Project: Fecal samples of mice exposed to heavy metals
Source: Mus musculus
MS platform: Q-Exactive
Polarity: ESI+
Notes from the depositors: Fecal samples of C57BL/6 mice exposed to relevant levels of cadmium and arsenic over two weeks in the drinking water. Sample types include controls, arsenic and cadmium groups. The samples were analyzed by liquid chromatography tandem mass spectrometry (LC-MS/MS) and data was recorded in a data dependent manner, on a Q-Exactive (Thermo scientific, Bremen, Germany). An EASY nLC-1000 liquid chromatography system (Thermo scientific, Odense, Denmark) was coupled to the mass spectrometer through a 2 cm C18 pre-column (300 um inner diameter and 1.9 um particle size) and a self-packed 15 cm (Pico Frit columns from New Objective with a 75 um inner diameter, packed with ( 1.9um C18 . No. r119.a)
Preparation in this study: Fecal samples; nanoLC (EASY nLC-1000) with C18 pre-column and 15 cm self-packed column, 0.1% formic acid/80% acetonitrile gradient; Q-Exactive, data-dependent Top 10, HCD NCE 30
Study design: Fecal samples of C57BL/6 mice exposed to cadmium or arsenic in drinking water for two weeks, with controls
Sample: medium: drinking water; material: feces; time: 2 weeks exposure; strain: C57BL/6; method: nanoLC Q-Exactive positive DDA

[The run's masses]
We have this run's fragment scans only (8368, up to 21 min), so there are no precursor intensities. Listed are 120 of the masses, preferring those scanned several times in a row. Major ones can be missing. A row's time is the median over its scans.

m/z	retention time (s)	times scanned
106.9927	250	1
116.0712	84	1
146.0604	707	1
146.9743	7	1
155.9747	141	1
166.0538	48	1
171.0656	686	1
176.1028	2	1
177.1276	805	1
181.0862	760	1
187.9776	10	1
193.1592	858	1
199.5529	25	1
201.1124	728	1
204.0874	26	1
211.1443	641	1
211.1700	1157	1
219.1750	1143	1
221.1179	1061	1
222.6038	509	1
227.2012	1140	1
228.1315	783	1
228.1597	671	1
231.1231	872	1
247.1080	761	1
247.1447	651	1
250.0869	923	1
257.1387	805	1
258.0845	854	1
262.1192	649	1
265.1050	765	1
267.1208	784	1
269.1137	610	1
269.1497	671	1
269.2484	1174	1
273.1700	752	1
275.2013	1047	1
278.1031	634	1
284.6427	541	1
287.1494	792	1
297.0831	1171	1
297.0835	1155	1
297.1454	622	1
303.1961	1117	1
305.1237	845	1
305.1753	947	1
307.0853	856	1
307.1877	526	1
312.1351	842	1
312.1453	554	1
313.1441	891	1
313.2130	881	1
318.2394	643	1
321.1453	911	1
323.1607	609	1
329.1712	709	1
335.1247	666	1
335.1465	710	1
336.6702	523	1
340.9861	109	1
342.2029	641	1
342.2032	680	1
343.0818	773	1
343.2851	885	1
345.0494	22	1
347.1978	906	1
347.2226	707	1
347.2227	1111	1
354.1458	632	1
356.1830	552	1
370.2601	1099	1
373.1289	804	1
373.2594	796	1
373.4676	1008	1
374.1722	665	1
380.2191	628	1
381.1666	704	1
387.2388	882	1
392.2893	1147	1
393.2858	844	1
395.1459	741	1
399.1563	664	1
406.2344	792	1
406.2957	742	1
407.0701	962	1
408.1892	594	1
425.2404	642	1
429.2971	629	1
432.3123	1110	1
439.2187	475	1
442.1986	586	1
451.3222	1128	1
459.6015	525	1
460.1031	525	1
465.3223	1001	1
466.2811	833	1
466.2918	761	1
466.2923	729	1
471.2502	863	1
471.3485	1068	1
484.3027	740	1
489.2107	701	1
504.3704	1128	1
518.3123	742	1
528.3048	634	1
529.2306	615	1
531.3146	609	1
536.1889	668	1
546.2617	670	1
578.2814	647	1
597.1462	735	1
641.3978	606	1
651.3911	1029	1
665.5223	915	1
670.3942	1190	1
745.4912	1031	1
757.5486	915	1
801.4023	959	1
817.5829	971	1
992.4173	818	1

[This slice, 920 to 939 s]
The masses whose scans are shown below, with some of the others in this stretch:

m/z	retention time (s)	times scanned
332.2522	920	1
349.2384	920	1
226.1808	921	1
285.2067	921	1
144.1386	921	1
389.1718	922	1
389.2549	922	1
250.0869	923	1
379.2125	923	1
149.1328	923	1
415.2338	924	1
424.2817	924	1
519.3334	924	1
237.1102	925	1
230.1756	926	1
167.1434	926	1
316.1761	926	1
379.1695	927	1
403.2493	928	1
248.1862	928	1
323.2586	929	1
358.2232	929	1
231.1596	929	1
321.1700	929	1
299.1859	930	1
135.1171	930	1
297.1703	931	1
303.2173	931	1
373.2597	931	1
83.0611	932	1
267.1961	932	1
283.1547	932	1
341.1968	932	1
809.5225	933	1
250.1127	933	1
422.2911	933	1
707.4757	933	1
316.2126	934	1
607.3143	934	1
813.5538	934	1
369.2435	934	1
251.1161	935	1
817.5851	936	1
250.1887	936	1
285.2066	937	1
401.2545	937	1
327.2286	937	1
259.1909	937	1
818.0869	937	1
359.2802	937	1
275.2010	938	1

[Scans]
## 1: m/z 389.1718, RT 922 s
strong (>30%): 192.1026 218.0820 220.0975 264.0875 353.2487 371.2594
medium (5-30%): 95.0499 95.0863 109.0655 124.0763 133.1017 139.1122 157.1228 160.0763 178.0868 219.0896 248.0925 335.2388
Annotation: C20H25N2O6+; most likely C20H24N2O6 as [M+H]+. No structure assigned.
Assigned peaks:
  264.0875 = C13H14NO5+
  248.0925 = C13H14NO4+
  220.0975 = C12H14NO3+
  218.0820 = C12H12NO3+
  192.1026 = C11H14NO2+
  178.0868 = C10H12NO2+
  160.0763 = C10H10NO+
  157.1228 = C9H17O2+
  139.1122 = C9H15O+
  133.1017 = C10H13+
  124.0763 = C7H10NO+
  109.0655 = C7H9O+
  95.0863 = C7H11+
  95.0499 = C6H7O+

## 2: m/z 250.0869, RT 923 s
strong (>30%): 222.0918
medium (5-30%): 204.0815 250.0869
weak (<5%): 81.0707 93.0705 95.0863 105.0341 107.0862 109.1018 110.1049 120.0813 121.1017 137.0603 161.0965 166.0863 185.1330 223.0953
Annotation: C16H12NO2+; most likely C16H11NO2 as [M+H]+. No structure assigned.
Assigned peaks:
  250.0869 = precursor
  222.0918 = C15H12NO+ (loss of CO)
  204.0815 = C15H10N+ (loss of CH2O2)

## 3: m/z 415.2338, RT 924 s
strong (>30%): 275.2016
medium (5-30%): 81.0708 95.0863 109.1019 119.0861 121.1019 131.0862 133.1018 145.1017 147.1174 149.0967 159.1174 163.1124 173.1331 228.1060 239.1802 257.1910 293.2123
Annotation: C21H35O8+; most likely C21H34O8 as [M+H]+. No structure assigned.
Assigned peaks:
  293.2123 = C18H29O3+
  275.2016 = C18H27O2+
  257.1910 = C18H25O+
  239.1802 = C18H23+
  173.1331 = C13H17+
  163.1124 = C11H15O+
  159.1174 = C12H15+
  149.0967 = C10H13O+
  147.1174 = C11H15+
  145.1017 = C11H13+
  133.1018 = C10H13+
  131.0862 = C10H11+
  121.1019 = C9H13+
  119.0861 = C9H11+
  109.1019 = C8H13+
  95.0863 = C7H11+
  81.0708 = C6H9+

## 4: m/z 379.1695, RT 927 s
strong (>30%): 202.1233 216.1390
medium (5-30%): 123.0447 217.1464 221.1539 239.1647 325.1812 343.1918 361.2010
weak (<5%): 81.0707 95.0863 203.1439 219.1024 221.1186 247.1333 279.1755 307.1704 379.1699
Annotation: Tentative composition C19H27N2O4S+.
Assigned peaks:
  379.1699 = precursor
  239.1647 = C14H23O3+
  221.1539 = C14H21O2+
  217.1464 = C14H19NO+•
  216.1390 = C14H18NO+
  202.1233 = C13H16NO+
  123.0447 = C7H7O2+

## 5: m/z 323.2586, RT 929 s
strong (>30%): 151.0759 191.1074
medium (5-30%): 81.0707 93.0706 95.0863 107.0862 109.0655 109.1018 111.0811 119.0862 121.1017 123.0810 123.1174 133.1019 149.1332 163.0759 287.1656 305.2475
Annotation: Ion formula C20H35O3+; adduct and structure open.
Assigned peaks:
  163.0759 = C10H11O2+
  151.0759 = C9H11O2+
  149.1332 = C11H17+
  133.1019 = C10H13+
  123.1174 = C9H15+
  123.0810 = C8H11O+
  121.1017 = C9H13+
  119.0862 = C9H11+
  111.0811 = C7H11O+
  109.1018 = C8H13+
  109.0655 = C7H9O+
  107.0862 = C8H11+
  95.0863 = C7H11+
  93.0706 = C7H9+
  81.0707 = C6H9+

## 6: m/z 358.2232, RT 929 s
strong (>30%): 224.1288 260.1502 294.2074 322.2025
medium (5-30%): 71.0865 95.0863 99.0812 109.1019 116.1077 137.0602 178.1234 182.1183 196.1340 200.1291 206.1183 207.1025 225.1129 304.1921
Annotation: Ion formula C18H32NO6+; adduct and structure open.
Assigned peaks:
  322.2025 = C18H28NO4+ (loss of 2 H2O)
  304.1921 = C18H26NO3+ (loss of 3 H2O)
  294.2074 = C17H28NO3+ (loss of CH2O2 + H2O)
  260.1502 = C12H22NO5+ (loss of C6H10O)
  225.1129 = C12H17O4+
  224.1288 = C12H18NO3+
  200.1291 = C10H18NO3+
  196.1340 = C11H18NO2+
  182.1183 = C10H16NO2+
  178.1234 = C11H16NO+
  137.0602 = C8H9O2+
  116.1077 = C6H14NO+
  109.1019 = C8H13+
  99.0812 = C6H11O+
  95.0863 = C7H11+
  71.0865 = C5H11+

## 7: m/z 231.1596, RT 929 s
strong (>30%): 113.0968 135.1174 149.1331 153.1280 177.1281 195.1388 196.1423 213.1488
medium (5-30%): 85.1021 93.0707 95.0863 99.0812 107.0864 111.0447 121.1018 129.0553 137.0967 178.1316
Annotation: C12H23O4+; most likely C12H22O4 as [M+H]+. No structure assigned.
Assigned peaks:
  213.1488 = C12H21O3+ (loss of H2O)
  195.1388 = C12H19O2+ (loss of 2 H2O)
  177.1281 = C12H17O+ (loss of 3 H2O)
  153.1280 = C10H17O+ (loss of C2H6O3)
  149.1331 = C11H17+
  137.0967 = C9H13O+
  135.1174 = C10H15+
  129.0553 = C6H9O3+
  121.1018 = C9H13+
  113.0968 = C7H13O+
  111.0447 = C6H7O2+
  107.0864 = C8H11+
  99.0812 = C6H11O+
  95.0863 = C7H11+
  93.0707 = C7H9+
  85.1021 = C6H13+

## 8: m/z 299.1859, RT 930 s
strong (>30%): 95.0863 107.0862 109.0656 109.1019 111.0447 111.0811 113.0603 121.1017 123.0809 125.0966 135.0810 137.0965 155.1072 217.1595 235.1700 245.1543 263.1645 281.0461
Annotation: Ion formula C16H27O5+; adduct and structure open.
Assigned peaks:
  263.1645 = C16H23O3+ (loss of 2 H2O)
  245.1543 = C16H21O2+ (loss of 3 H2O)
  235.1700 = C15H23O2+ (loss of CH2O2 + H2O)
  217.1595 = C15H21O+
  155.1072 = C9H15O2+
  137.0965 = C9H13O+
  135.0810 = C9H11O+
  125.0966 = C8H13O+
  123.0809 = C8H11O+
  121.1017 = C9H13+
  113.0603 = C6H9O2+
  111.0811 = C7H11O+
  111.0447 = C6H7O2+
  109.1019 = C8H13+
  109.0656 = C7H9O+
  107.0862 = C8H11+
  95.0863 = C7H11+

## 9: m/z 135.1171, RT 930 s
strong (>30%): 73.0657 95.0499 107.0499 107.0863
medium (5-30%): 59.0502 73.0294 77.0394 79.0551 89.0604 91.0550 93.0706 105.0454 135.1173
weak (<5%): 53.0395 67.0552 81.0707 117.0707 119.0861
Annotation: Ion formula C10H15+; adduct and structure open.

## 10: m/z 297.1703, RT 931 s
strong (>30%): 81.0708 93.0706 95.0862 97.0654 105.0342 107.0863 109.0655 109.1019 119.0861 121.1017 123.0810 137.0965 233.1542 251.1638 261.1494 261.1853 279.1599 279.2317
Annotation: Ion formula C16H25O5+; adduct and structure open.
Assigned peaks:
  279.1599 = C16H23O4+ (loss of H2O)
  261.1494 = C16H21O3+ (loss of 2 H2O)
  233.1542 = C15H21O2+ (loss of CH2O2 + H2O)
  137.0965 = C9H13O+
  123.0810 = C8H11O+
  121.1017 = C9H13+
  119.0861 = C9H11+
  109.1019 = C8H13+
  109.0655 = C7H9O+
  107.0863 = C8H11+
  105.0342 = C7H5O+
  97.0654 = C6H9O+
  95.0862 = C7H11+
  93.0706 = C7H9+
  81.0708 = C6H9+

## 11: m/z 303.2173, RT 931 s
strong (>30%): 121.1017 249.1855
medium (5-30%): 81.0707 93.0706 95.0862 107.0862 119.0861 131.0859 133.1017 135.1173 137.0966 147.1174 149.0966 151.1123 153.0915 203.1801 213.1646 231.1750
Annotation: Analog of 13,14-dihydro Prostaglandin F1-alpha (CCCCCC(O)CCC1C(O)CC(O)C1CCCCCCC(=O)O); mass difference -56.0626, -C4H8. That gives C16H30O5 ([M+H]+). The link is tentative.
Assigned peaks:
  249.1855 = C16H25O2+ (loss of 3 H2O)
  231.1750 = C16H23O+
  213.1646 = C16H21+
  147.1174 = C11H15+
  135.1173 = C10H15+
  133.1017 = C10H13+
  131.0859 = C10H11+
  121.1017 = C9H13+
  119.0861 = C9H11+
  107.0862 = C8H11+
  95.0862 = C7H11+
  93.0706 = C7H9+
  81.0707 = C6H9+

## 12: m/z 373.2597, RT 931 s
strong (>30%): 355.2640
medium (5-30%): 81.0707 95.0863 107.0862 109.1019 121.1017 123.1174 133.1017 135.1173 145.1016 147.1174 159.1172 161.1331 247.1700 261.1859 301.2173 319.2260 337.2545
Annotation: Tentative composition C20H37O6+.
Assigned peaks:
  301.2173 = C20H29O2+
  261.1859 = C17H25O2+
  161.1331 = C12H17+
  159.1172 = C12H15+
  147.1174 = C11H15+
  145.1016 = C11H13+
  135.1173 = C10H15+
  133.1017 = C10H13+
  123.1174 = C9H15+
  121.1017 = C9H13+
  109.1019 = C8H13+
  107.0862 = C8H11+
  95.0863 = C7H11+
  81.0707 = C6H9+

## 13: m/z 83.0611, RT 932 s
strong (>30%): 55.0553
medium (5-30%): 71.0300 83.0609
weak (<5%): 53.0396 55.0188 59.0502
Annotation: C4H7N2+; most likely C4H6N2 as [M+H]+. No structure assigned.

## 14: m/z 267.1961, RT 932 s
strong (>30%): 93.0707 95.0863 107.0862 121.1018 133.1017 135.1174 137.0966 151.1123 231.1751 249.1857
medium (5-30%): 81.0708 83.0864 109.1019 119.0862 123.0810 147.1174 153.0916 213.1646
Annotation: Comes out with scan 11, and the two masses fit one molecule, C16H30O5, as [M+H]+ there and [M+H-2H2O]+ here. The ion is then C16H27O3+.
Assigned peaks:
  249.1857 = C16H25O2+ (loss of H2O)
  231.1751 = C16H23O+ (loss of 2 H2O)
  213.1646 = C16H21+ (loss of 3 H2O)
  151.1123 = C10H15O+
  147.1174 = C11H15+
  137.0966 = C9H13O+
  135.1174 = C10H15+
  133.1017 = C10H13+
  123.0810 = C8H11O+
  121.1018 = C9H13+
  119.0862 = C9H11+
  109.1019 = C8H13+
  107.0862 = C8H11+
  95.0863 = C7H11+
  93.0707 = C7H9+
  83.0864 = C6H11+
  81.0708 = C6H9+

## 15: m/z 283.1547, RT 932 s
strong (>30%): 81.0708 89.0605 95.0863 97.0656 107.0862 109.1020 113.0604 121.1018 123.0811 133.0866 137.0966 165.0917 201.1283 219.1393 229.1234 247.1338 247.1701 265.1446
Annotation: Ion formula C15H23O5+; adduct and structure open.
Assigned peaks:
  265.1446 = C15H21O4+ (loss of H2O)
  247.1338 = C15H19O3+ (loss of 2 H2O)
  229.1234 = C15H17O2+ (loss of 3 H2O)
  219.1393 = C14H19O2+ (loss of CH2O2 + H2O)
  201.1283 = C14H17O+
  165.0917 = C10H13O2+
  137.0966 = C9H13O+
  133.0866 = C6H13O3+
  123.0811 = C8H11O+
  121.1018 = C9H13+
  113.0604 = C6H9O2+
  109.1020 = C8H13+
  107.0862 = C8H11+
  97.0656 = C6H9O+
  95.0863 = C7H11+
  89.0605 = C4H9O2+
  81.0708 = C6H9+

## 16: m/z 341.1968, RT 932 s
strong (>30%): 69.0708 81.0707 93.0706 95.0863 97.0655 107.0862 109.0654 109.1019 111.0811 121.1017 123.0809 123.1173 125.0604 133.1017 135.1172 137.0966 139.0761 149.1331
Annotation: Tentative composition C18H29O6+.
Assigned peaks:
  149.1331 = C11H17+
  139.0761 = C8H11O2+
  137.0966 = C9H13O+
  135.1172 = C10H15+
  133.1017 = C10H13+
  125.0604 = C7H9O2+
  123.1173 = C9H15+
  123.0809 = C8H11O+
  121.1017 = C9H13+
  111.0811 = C7H11O+
  109.1019 = C8H13+
  109.0654 = C7H9O+
  107.0862 = C8H11+
  97.0655 = C6H9O+
  95.0863 = C7H11+
  93.0706 = C7H9+
  81.0707 = C6H9+
  69.0708 = C5H9+

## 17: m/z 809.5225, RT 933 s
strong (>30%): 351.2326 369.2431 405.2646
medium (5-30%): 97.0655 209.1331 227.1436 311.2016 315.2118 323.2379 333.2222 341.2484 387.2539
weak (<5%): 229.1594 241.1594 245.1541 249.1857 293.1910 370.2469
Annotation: Ion formula C48H73O10+; adduct and structure open.
Assigned peaks:
  405.2646 = C24H37O5+
  387.2539 = C24H35O4+
  369.2431 = C24H33O3+
  351.2326 = C24H31O2+
  341.2484 = C23H33O2+
  333.2222 = C24H29O+
  323.2379 = C23H31O+
  315.2118 = C24H27+
  311.2016 = C21H27O2+
  293.1910 = C21H25O+
  245.1541 = C16H21O2+
  229.1594 = C16H21O+
  227.1436 = C16H19O+
  209.1331 = C16H17+
  97.0655 = C6H9O+

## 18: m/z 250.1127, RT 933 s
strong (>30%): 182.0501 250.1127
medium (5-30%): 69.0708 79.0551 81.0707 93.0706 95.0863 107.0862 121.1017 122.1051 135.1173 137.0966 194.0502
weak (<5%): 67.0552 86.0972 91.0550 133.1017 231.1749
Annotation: Tentatively N-(3-methylbut-2-enyl)-2-methylsulfanyl-7H-purin-6-amine, CSc1nc(NCC=C(C)C)c2[nH]cnc2n1 or a related isomer (C11H15N5S, [M+H]+).
Assigned peaks:
  250.1127 = precursor
  194.0502 = C7H8N5S+ (loss of C4H8)
  182.0501 = C6H8N5S+ (loss of C5H8)
  107.0862 = C8H11+
  95.0863 = C7H11+
  93.0706 = C7H9+
  91.0550 = C7H7+
  86.0972 = C5H12N+
  81.0707 = C6H9+
  79.0551 = C6H7+
  69.0708 = C5H9+
  67.0552 = C5H7+
Candidates for C11H15N5S [M+H]+, with the chance of each:
  N-(3-methylbut-2-enyl)-2-methylsulfanyl-7H-purin-6-amine, CSc1nc(NCC=C(C)C)c2[nH]cnc2n1, p=41%
  something else, p=59%

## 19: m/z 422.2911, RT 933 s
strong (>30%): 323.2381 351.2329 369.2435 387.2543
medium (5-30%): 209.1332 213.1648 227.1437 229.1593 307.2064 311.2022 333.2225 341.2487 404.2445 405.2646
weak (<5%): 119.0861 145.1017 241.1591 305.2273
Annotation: Tentatively 3a-7,12-diketo-cholanic-acid, CC(CCC(=O)O)C1CCC2C3C(=O)CC4CC(O)CCC4(C)C3CC(=O)C12C or a related isomer (C24H36O5, [M+NH4]+).
Assigned peaks:
  405.2646 = C24H37O5+ (loss of NH3)
  387.2543 = C24H35O4+ (loss of H2O + NH3)
  369.2435 = C24H33O3+ (loss of 2 H2O + NH3)
  351.2329 = C24H31O2+
  341.2487 = C23H33O2+
  333.2225 = C24H29O+
  323.2381 = C23H31O+
  311.2022 = C21H27O2+
  307.2064 = C22H27O+
  305.2273 = C23H29+
  229.1593 = C16H21O+
  227.1437 = C16H19O+
  213.1648 = C16H21+
  209.1332 = C16H17+
  145.1017 = C11H13+
  119.0861 = C9H11+
Candidates for C24H36O5 [M+NH4]+, with the chance of each:
  3a-7,12-diketo-cholanic-acid, CC(CCC(=O)O)C1CCC2C3C(=O)CC4CC(O)CCC4(C)C3CC(=O)C12C, p=33%
  3alpha-Hydroxy-1,7-dioxo-5beta-cholan-24-oic Acid, CC(CCC(=O)O)C1CCC2C3C(=O)CC4CC(O)CC(=O)C4(C)C3CCC12C, p=5%
  CC(CCC(=O)O)C1CCC2C3CC(=O)C4CC(=O)CCC4(C)C3CC(O)C12C, p=3%
  something else, p=59%

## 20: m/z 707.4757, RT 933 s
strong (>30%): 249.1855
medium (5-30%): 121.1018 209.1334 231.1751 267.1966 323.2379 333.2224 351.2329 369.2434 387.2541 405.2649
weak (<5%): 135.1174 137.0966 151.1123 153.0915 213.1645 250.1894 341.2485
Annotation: Tentative formulas, best first: C40H67O10+ 0.68. The first would be C40H66O10 as [M+H]+. If C40H67O10+: fragment formulas: 405.2649 C24H37O5+, 387.2541 C24H35O4+, 369.2434 C24H33O3+, 351.2329 C24H31O2+, 333.2224 C24H29O+, 323.2379 C23H31O+, 267.1966 C16H27O3+, 249.1855 C16H25O2+, 231.1751 C16H23O+, 213.1645 C16H21+, 209.1334 C16H17+, 121.1018 C9H13+.

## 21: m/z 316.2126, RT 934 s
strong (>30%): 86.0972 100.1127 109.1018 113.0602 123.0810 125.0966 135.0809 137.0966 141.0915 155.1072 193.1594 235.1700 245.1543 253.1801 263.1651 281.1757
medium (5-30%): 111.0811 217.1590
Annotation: Ion formula C16H30NO5+; adduct and structure open.
Assigned peaks:
  281.1757 = C16H25O4+ (loss of H2O + NH3)
  263.1651 = C16H23O3+ (loss of 2 H2O + NH3)
  253.1801 = C15H25O3+ (loss of CH5NO2)
  245.1543 = C16H21O2+
  235.1700 = C15H23O2+
  217.1590 = C15H21O+
  193.1594 = C13H21O+
  155.1072 = C9H15O2+
  141.0915 = C8H13O2+
  137.0966 = C9H13O+
  135.0809 = C9H11O+
  125.0966 = C8H13O+
  123.0810 = C8H11O+
  113.0602 = C6H9O2+
  111.0811 = C7H11O+
  109.1018 = C8H13+

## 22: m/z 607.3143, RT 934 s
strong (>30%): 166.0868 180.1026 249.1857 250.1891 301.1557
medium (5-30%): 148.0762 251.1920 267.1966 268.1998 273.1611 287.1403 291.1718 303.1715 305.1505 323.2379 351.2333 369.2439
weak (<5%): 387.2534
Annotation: C33H43N4O7+; most likely C33H42N4O7 as [M+H]+. No structure assigned.
Assigned peaks:
  369.2439 = C24H33O3+
  351.2333 = C24H31O2+
  323.2379 = C23H31O+
  305.1505 = C16H21N2O4+
  303.1715 = C17H23N2O3+
  301.1557 = C17H21N2O3+
  291.1718 = C16H23N2O3+
  287.1403 = C16H19N2O3+
  273.1611 = C16H21N2O2+
  267.1966 = C16H27O3+
  249.1857 = C16H25O2+
  180.1026 = C10H14NO2+
  166.0868 = C9H12NO2+
  148.0762 = C9H10NO+

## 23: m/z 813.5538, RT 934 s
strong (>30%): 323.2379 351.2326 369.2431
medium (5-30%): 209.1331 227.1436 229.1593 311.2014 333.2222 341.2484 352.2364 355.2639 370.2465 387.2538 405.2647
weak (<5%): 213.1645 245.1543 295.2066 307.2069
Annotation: Tentative composition C48H77O10+.
Assigned peaks:
  405.2647 = C24H37O5+
  387.2538 = C24H35O4+
  369.2431 = C24H33O3+
  355.2639 = C24H35O2+
  351.2326 = C24H31O2+
  341.2484 = C23H33O2+
  333.2222 = C24H29O+
  323.2379 = C23H31O+
  311.2014 = C21H27O2+
  245.1543 = C16H21O2+
  229.1593 = C16H21O+
  227.1436 = C16H19O+
  213.1645 = C16H21+
  209.1331 = C16H17+

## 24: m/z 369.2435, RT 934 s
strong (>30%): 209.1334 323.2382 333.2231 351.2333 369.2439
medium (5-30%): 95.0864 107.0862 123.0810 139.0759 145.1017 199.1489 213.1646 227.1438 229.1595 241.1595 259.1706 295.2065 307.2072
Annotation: Elutes with scan 19, and the two masses fit one molecule, C24H36O5, as [M+NH4]+ there and [M+H-2H2O]+ here. The ion is then C24H33O3+.
Assigned peaks:
  369.2439 = precursor
  351.2333 = C24H31O2+ (loss of H2O)
  333.2231 = C24H29O+ (loss of 2 H2O)
  323.2382 = C23H31O+ (loss of CH2O2)
  307.2072 = C22H27O+ (loss of C2H6O2)
  295.2065 = C21H27O+ (loss of C3H6O2)
  259.1706 = C17H23O2+
  241.1595 = C17H21O+
  229.1595 = C16H21O+
  227.1438 = C16H19O+
  213.1646 = C16H21+
  209.1334 = C16H17+
  199.1489 = C15H19+
  145.1017 = C11H13+
  139.0759 = C8H11O2+
  123.0810 = C8H11O+
  107.0862 = C8H11+
  95.0864 = C7H11+

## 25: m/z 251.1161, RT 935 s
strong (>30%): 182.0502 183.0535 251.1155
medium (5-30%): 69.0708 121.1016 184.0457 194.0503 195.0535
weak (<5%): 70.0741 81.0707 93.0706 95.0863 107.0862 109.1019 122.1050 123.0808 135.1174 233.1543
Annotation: Tentative composition C11H16N5S+. What was isolated is the M+1 isotope of that ion.

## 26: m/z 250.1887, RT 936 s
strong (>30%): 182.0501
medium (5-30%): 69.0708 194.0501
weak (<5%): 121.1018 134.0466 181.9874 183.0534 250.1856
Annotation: Tentative composition C16H25O2+. What was isolated is the M+1 isotope of that ion.

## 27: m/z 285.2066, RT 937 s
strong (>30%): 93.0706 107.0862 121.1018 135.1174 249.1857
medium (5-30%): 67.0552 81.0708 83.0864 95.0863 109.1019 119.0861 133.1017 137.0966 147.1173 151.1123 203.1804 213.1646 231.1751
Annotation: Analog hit: FA 18:2;O3 | [M+H-H2O]+ | delta -26.0157 | -C2H2. That gives C16H29O4+. The link is tentative.
Assigned peaks:
  249.1857 = C16H25O2+ (loss of 2 H2O)
  231.1751 = C16H23O+ (loss of 3 H2O)
  213.1646 = C16H21+
  203.1804 = C15H23+
  151.1123 = C10H15O+
  147.1173 = C11H15+
  137.0966 = C9H13O+
  135.1174 = C10H15+
  133.1017 = C10H13+
  121.1018 = C9H13+
  119.0861 = C9H11+
  109.1019 = C8H13+
  107.0862 = C8H11+
  95.0863 = C7H11+
  93.0706 = C7H9+
  83.0864 = C6H11+
  81.0708 = C6H9+
  67.0552 = C5H7+

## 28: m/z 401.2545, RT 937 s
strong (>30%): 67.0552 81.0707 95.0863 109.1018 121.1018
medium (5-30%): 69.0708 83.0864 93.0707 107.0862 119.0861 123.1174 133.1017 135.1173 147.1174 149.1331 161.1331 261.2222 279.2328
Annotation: C21H37O7+; most likely C21H36O7 as [M+H]+. No structure assigned.
Assigned peaks:
  279.2328 = C18H31O2+
  261.2222 = C18H29O+
  161.1331 = C12H17+
  149.1331 = C11H17+
  147.1174 = C11H15+
  135.1173 = C10H15+
  133.1017 = C10H13+
  123.1174 = C9H15+
  121.1018 = C9H13+
  119.0861 = C9H11+
  109.1018 = C8H13+
  107.0862 = C8H11+
  95.0863 = C7H11+
  93.0707 = C7H9+
  83.0864 = C6H11+
  81.0707 = C6H9+
  69.0708 = C5H9+
  67.0552 = C5H7+

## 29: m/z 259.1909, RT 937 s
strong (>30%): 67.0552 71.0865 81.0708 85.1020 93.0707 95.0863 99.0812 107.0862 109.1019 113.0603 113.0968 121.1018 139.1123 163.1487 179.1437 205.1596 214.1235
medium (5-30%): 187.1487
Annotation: Tentatively the lipid FA 14:1;O2 (C14H26O4, [M+H]+).
Assigned peaks:
  205.1596 = C14H21O+ (loss of 3 H2O)
  187.1487 = C14H19+
  179.1437 = C12H19O+
  163.1487 = C12H19+
  139.1123 = C9H15O+
  121.1018 = C9H13+
  113.0968 = C7H13O+
  113.0603 = C6H9O2+
  109.1019 = C8H13+
  107.0862 = C8H11+
  99.0812 = C6H11O+
  95.0863 = C7H11+
  93.0707 = C7H9+
  85.1020 = C6H13+
  81.0708 = C6H9+
  71.0865 = C5H11+
  67.0552 = C5H7+

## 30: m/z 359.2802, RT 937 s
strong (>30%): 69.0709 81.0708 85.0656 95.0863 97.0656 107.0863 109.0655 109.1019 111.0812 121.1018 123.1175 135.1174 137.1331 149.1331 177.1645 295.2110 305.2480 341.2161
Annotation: C20H39O5+; most likely C20H38O5 as [M+H]+. No structure assigned.
Assigned peaks:
  305.2480 = C20H33O2+ (loss of 3 H2O)
  177.1645 = C13H21+
  149.1331 = C11H17+
  137.1331 = C10H17+
  135.1174 = C10H15+
  123.1175 = C9H15+
  121.1018 = C9H13+
  111.0812 = C7H11O+
  109.1019 = C8H13+
  109.0655 = C7H9O+
  107.0863 = C8H11+
  97.0656 = C6H9O+
  95.0863 = C7H11+
  85.0656 = C5H9O+
  81.0708 = C6H9+
  69.0709 = C5H9+

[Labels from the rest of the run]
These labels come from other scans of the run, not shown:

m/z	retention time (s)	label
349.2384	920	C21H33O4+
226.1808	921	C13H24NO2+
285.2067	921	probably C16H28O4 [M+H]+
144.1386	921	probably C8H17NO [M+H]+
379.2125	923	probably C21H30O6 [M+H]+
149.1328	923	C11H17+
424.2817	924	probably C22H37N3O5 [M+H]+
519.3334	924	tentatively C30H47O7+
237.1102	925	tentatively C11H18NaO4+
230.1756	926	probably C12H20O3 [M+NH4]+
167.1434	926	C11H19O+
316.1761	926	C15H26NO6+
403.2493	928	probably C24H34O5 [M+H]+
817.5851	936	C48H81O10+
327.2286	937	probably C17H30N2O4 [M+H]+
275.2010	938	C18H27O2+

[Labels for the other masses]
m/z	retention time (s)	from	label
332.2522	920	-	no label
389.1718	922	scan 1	probably C20H24N2O6 [M+H]+
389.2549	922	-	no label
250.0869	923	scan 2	probably C16H11NO2 [M+H]+
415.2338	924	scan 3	probably C21H34O8 [M+H]+
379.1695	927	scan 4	tentatively C19H27N2O4S+
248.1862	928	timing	probably [M+NH4]+ of the molecule that gives 231.1596 (C12H22O4)
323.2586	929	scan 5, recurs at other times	C20H35O3+ (perhaps background, or a peak's tail)
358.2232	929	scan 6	C18H32NO6+
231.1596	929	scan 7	probably C12H22O4 [M+H]+
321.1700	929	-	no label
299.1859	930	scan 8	C16H27O5+
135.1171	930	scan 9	probably C10H15+
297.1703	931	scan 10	C16H25O5+
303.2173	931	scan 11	probably C16H30O5 [M+H]+
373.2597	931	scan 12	tentatively C20H37O6+
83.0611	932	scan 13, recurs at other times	probably C4H6N2 [M+H]+ (perhaps background, or a peak's tail)
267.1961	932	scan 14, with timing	probably [M+H-2H2O]+ of the molecule that gives 303.2173 (C16H30O5)
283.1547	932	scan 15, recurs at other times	C15H23O5+ (perhaps background, or a peak's tail)
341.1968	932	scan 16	tentatively C18H29O6+
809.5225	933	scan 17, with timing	probably [2M+H]+ of the molecule that gives 422.2911 (tentatively 3a-7,12-diketo-cholanic-acid or an isomer)
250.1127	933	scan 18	tentatively N-(3-methylbut-2-enyl)-2-methylsulfanyl-7H-purin-6-amine or an isomer, C11H15N5S [M+H]+
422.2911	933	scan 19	tentatively 3a-7,12-diketo-cholanic-acid or an isomer, C24H36O5 [M+NH4]+
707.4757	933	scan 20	no label
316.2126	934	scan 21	C16H30NO5+
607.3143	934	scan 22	probably C33H42N4O7 [M+H]+
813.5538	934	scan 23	tentatively C48H77O10+
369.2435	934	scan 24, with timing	probably [M+H-2H2O]+ of the molecule that gives 422.2911 (tentatively 3a-7,12-diketo-cholanic-acid or an isomer)
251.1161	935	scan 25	perhaps an isotope peak of C11H16N5S+
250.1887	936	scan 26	perhaps an isotope peak of C16H25O2+
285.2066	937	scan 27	C16H29O4+
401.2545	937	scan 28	probably C21H36O7 [M+H]+
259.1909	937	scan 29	tentatively FA 14:1;O2, C14H26O4 [M+H]+
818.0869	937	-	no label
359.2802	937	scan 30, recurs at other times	probably C20H38O5 [M+H]+ (perhaps background, or a peak's tail)

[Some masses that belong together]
- At 929 s, 2 masses probably come from one molecule, C12H22O4: 231.1596 [M+H]+ and 248.1862 [M+NH4]+.
- At 931 s, 2 masses probably come from one molecule, C16H30O5: 303.2173 [M+H]+ and 267.1961 [M+H-2H2O]+.
- At 933 s, 3 masses probably come from one molecule, tentatively 3a-7,12-diketo-cholanic-acid or an isomer (C24H36O5): 422.2911 [M+NH4]+, 369.2435 [M+H-2H2O]+ and 809.5225 [2M+H]+.